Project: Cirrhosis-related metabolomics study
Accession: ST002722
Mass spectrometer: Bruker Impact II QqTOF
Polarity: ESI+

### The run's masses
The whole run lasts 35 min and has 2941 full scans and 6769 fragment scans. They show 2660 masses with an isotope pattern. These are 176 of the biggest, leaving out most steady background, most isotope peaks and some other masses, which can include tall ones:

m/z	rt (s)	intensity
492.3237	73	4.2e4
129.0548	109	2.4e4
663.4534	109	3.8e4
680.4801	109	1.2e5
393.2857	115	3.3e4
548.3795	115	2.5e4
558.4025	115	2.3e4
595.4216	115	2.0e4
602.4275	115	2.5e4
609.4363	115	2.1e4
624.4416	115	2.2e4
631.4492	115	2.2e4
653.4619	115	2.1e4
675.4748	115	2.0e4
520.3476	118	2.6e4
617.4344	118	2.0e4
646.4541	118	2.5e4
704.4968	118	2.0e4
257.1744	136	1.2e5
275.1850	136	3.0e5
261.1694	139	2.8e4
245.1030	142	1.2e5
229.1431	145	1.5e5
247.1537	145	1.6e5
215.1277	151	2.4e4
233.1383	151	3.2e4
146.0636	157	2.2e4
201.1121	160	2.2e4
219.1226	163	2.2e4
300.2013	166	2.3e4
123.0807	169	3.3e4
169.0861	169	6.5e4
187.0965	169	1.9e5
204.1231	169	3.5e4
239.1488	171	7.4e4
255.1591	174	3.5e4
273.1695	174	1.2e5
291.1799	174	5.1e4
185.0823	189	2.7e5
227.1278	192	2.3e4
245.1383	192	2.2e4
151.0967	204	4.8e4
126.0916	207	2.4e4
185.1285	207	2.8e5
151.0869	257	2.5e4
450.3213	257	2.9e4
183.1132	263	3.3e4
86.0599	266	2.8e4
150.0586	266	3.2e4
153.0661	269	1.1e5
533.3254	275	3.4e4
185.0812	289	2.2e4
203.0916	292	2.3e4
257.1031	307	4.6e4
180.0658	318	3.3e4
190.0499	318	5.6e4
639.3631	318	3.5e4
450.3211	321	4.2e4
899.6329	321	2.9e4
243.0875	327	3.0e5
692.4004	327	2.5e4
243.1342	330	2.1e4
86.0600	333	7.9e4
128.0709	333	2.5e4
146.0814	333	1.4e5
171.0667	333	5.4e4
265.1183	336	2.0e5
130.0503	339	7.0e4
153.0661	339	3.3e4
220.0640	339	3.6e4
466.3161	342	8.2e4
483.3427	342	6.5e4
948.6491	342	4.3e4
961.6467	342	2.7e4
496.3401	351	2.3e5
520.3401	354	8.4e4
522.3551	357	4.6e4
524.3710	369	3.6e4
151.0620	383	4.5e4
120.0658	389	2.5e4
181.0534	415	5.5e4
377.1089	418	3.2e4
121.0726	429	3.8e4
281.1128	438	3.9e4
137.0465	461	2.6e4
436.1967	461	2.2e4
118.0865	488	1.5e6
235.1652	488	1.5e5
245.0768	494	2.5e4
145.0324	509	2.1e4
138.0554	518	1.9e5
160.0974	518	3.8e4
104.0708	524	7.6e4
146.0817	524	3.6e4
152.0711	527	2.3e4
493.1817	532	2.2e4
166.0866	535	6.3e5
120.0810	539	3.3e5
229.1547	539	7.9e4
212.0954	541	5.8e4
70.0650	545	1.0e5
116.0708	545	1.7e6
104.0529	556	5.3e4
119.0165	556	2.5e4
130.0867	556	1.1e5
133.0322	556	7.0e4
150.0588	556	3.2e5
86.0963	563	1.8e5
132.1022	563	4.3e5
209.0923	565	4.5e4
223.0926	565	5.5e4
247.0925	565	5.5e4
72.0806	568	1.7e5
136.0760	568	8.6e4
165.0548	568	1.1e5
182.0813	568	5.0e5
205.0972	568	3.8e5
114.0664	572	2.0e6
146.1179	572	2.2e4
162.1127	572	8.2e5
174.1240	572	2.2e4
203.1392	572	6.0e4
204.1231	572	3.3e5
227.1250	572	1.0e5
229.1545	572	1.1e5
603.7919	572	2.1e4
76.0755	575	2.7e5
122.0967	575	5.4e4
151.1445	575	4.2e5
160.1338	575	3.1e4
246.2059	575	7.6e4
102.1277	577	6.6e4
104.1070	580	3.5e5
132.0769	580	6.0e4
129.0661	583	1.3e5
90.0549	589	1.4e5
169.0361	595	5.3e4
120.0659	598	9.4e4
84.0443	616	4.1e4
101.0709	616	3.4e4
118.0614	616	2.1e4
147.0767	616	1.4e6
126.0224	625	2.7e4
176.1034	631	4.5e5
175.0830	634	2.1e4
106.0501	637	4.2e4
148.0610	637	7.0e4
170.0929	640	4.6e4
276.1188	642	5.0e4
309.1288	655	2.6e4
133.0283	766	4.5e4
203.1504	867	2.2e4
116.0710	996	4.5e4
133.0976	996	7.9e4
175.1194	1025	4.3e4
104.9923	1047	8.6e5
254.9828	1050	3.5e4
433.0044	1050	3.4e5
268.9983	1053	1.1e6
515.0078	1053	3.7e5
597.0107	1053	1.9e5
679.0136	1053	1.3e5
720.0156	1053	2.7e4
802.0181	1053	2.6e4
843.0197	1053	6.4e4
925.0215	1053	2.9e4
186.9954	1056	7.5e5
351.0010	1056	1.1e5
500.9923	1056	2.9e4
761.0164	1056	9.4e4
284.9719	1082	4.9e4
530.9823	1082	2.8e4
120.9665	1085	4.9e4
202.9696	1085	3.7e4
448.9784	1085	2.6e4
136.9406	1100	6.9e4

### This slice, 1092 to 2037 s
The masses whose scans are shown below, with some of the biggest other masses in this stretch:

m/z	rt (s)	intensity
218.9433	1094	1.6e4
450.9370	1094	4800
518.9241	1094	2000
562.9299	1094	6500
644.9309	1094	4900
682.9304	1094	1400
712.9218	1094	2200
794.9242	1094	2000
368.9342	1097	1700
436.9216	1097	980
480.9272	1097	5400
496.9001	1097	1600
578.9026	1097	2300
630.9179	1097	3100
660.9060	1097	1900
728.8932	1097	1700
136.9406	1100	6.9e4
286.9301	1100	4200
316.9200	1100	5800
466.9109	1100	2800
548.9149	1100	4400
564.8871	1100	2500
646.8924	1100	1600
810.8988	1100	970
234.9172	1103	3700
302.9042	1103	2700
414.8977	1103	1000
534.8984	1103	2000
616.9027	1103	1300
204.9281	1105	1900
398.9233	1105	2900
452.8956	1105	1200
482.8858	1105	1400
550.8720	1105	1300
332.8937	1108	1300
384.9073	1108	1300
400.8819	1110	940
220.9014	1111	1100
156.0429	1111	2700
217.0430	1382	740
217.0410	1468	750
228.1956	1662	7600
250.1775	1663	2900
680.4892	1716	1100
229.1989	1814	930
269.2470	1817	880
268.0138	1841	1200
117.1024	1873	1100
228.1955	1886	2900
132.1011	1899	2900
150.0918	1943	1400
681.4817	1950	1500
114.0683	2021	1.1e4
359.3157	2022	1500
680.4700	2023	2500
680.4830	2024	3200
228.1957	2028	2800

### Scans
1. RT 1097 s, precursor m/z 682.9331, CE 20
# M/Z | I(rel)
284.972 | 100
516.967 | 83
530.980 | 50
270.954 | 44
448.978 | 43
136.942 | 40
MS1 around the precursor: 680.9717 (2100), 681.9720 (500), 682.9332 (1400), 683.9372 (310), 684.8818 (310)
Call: Reads as inorganic or metal-containing ion. (p = 0.80)

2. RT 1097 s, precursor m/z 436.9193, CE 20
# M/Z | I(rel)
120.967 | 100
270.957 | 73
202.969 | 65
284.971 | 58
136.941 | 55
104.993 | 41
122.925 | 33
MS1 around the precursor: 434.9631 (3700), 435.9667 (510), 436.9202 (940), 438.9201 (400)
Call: Reads as inorganic or metal-containing ion. (p = 0.80)

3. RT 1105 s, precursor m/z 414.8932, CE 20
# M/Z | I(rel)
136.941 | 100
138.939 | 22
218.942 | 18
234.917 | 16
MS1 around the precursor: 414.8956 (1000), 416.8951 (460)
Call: Reads as inorganic or metal-containing ion. This scan alone may not settle the call. (p = 0.77)

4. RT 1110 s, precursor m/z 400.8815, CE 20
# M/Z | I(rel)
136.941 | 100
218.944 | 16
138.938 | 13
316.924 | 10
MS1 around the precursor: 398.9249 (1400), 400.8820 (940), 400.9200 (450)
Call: Reads as inorganic or metal-containing ion. (p = 0.80)

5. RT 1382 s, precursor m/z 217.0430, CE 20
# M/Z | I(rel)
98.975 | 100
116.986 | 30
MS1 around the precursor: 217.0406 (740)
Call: Reads as inorganic or metal-containing ion. (p = 0.80)

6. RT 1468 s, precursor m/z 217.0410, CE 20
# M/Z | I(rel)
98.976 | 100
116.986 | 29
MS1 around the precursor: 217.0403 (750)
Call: Reads as inorganic or metal-containing ion. This scan alone may not settle the call. (p = 0.78)

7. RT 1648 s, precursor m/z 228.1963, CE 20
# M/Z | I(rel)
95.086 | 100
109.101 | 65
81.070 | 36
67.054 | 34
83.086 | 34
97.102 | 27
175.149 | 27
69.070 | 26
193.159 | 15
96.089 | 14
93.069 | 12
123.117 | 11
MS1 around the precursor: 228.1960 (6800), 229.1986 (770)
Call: Composition C13H26NO2+; not identified further. (p = 1.00).
Peaks: 67.054: C5H7+; 69.070: C5H9+; 81.070: C6H9+; 83.086: C6H11+; 93.069: C7H9+; 95.086: C7H11+; 97.102: C7H13+; 109.101: C8H13+; 123.117: C9H15+; 175.149: C13H19+; 193.159: C13H21O+

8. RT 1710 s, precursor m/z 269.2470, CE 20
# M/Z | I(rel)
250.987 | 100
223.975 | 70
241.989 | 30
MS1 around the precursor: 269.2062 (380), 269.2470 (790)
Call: Reads as inorganic or metal-containing ion. (p = 0.80)

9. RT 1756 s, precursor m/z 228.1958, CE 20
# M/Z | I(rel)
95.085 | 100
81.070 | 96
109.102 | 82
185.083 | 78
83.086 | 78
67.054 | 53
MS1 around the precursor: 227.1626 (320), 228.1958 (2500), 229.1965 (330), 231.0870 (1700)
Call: Composition C13H26NO2+; not identified further. (p = 1.00).
Peaks: 67.054: C5H7+; 81.070: C6H9+; 83.086: C6H11+; 95.085: C7H11+; 109.102: C8H13+

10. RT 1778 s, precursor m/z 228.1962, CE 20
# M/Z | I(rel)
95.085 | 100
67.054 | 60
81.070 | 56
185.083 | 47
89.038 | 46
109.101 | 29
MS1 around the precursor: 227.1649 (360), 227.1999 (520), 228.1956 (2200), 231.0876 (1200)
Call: Composition C13H26NO2+; not identified further. (p = 1.00).
Peaks: 67.054: C5H7+; 81.070: C6H9+; 89.038: C7H5+; 95.085: C7H11+; 109.101: C8H13+

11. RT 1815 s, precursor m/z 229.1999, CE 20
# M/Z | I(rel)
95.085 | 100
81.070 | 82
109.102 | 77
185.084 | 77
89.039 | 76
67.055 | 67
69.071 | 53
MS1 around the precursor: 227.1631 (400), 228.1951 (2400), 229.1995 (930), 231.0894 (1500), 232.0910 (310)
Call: C13H26NO2+; most likely C13H22O2 as [M+NH4]+. No structure assigned. The selected precursor is its M+1 isotope peak. (p = 0.73)

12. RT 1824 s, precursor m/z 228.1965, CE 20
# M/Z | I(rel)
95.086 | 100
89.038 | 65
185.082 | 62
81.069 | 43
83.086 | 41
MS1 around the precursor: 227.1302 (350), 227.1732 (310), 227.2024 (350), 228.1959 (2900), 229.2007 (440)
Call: Composition C13H26NO2+; not identified further. (p = 0.97).
Peaks: 81.069: C6H9+; 83.086: C6H11+; 89.038: C7H5+; 95.086: C7H11+

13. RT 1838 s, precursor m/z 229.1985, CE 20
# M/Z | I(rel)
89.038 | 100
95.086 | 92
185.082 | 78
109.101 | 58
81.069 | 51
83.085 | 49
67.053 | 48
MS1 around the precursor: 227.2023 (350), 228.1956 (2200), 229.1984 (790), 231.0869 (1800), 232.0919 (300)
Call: Composition C13H26NO2+; not identified further. The selected precursor is its M+1 isotope peak. (p = 0.92)

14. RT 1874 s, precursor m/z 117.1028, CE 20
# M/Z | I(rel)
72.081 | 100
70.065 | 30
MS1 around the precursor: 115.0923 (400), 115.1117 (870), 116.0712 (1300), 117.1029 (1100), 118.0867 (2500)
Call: C5H13N2O+; most likely C5H12N2O as [M+H]+. No structure assigned. (p = 0.88).
Peaks: 70.065: C4H8N+; 72.081: C4H10N+

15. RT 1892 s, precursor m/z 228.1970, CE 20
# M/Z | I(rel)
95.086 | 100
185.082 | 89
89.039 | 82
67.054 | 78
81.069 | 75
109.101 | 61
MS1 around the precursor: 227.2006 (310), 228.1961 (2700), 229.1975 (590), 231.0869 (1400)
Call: Composition C13H26NO2+; not identified further. (p = 0.97).
Peaks: 67.054: C5H7+; 81.069: C6H9+; 89.039: C7H5+; 95.086: C7H11+; 109.101: C8H13+

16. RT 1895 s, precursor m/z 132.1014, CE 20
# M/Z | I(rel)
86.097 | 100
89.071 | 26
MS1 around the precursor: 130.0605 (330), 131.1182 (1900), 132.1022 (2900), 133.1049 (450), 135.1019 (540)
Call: C6H14NO2+; most likely C6H13NO2 as [M+H]+. No structure assigned. (p = 0.99).
Peaks: 86.097: C5H12N+
Possible structures for C6H13NO2 [M+H]+ (probability): Leucine, CC(C)CC(N)C(=O)O 0.13; Isoleucine, CCC(C)C(N)C(=O)O 0.07; none of these 0.80

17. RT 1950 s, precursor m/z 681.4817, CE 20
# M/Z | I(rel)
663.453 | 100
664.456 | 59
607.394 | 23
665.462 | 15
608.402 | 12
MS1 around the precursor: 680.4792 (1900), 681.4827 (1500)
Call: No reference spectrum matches. Tentative formulas, best first: C36H65N4O8+ 0.15; C41H65N2O6+ 0.12. Mass differences fit NH3 to 664.456.

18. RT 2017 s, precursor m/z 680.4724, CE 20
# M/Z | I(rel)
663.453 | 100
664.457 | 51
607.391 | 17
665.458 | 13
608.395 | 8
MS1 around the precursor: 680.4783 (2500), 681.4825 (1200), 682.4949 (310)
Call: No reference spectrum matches. Tentative formulas, best first: C38H66NO9+ 0.14.

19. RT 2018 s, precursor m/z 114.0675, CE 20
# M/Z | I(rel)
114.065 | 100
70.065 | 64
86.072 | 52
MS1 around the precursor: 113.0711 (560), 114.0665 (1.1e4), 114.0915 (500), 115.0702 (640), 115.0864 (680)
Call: Composition C4H8N3O+; not identified further.

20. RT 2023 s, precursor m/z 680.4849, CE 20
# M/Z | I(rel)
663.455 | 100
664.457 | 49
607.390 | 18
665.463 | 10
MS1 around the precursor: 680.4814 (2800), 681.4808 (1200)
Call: Tentative composition C42H67NO4P+. (p = 0.67).
Peaks: 607.390: C38H56O4P+; 663.455: C42H64O4P+

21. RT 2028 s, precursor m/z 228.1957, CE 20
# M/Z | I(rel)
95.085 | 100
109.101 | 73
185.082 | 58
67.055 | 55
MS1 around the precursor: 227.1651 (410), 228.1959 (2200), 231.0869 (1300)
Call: Composition C13H26NO2+; not identified further. (p = 0.94).
Peaks: 67.055: C5H7+; 95.085: C7H11+; 109.101: C8H13+

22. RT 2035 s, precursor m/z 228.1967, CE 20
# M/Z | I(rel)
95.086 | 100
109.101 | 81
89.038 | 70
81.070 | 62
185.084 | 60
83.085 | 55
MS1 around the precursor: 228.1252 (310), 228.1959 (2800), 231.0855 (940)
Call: Tentative composition C13H26NO2+. (p = 0.89).
Peaks: 81.070: C6H9+; 83.085: C6H11+; 89.038: C7H5+; 95.086: C7H11+; 109.101: C8H13+

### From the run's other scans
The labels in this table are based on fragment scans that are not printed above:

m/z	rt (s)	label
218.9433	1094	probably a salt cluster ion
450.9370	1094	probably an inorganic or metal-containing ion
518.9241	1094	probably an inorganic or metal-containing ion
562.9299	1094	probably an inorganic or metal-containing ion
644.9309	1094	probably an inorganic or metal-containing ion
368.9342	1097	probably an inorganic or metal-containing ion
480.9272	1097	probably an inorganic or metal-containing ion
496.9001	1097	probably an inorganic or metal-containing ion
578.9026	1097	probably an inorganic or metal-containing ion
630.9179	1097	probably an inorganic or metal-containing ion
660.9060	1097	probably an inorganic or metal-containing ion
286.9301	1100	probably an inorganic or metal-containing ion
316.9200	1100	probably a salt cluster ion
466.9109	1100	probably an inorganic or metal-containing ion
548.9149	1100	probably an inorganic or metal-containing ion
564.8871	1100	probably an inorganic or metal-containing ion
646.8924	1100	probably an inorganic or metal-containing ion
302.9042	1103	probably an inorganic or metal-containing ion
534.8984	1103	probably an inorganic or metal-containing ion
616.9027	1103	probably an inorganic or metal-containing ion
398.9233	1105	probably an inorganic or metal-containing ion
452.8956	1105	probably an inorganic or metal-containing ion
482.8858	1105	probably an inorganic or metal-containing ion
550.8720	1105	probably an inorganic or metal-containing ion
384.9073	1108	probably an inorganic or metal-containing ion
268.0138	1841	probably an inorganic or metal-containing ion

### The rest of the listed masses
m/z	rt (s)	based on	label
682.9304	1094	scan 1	probably an inorganic or metal-containing ion
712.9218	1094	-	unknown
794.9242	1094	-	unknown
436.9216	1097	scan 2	probably an inorganic or metal-containing ion
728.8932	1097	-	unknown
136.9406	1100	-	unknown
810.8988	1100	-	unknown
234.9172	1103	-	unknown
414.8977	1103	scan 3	probably an inorganic or metal-containing ion
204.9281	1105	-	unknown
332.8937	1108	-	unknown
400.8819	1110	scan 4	probably an inorganic or metal-containing ion
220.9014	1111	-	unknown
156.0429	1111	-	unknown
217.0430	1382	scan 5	probably an inorganic or metal-containing ion
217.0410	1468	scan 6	probably an inorganic or metal-containing ion
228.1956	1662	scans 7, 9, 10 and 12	C13H26NO2+
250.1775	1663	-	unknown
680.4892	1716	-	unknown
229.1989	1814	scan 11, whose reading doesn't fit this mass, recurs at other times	unknown (perhaps background, or a peak's tail)
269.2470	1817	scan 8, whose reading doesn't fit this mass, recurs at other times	unknown (perhaps background, or a peak's tail)
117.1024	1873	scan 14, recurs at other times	probably C5H12N2O [M+H]+ (perhaps background, or a peak's tail)
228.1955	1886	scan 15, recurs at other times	C13H26NO2+ (perhaps background, or a peak's tail)
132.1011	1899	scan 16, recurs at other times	probably C6H13NO2 [M+H]+ (perhaps background, or a peak's tail)
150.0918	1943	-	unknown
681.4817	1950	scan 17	unknown
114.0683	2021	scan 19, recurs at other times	probably C4H8N3O+ (perhaps background, or a peak's tail)
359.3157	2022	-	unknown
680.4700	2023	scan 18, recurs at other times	unknown (perhaps background, or a peak's tail)
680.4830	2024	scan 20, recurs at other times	tentatively C42H67NO4P+ (perhaps background, or a peak's tail)
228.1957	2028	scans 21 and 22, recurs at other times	C13H26NO2+ (perhaps background, or a peak's tail)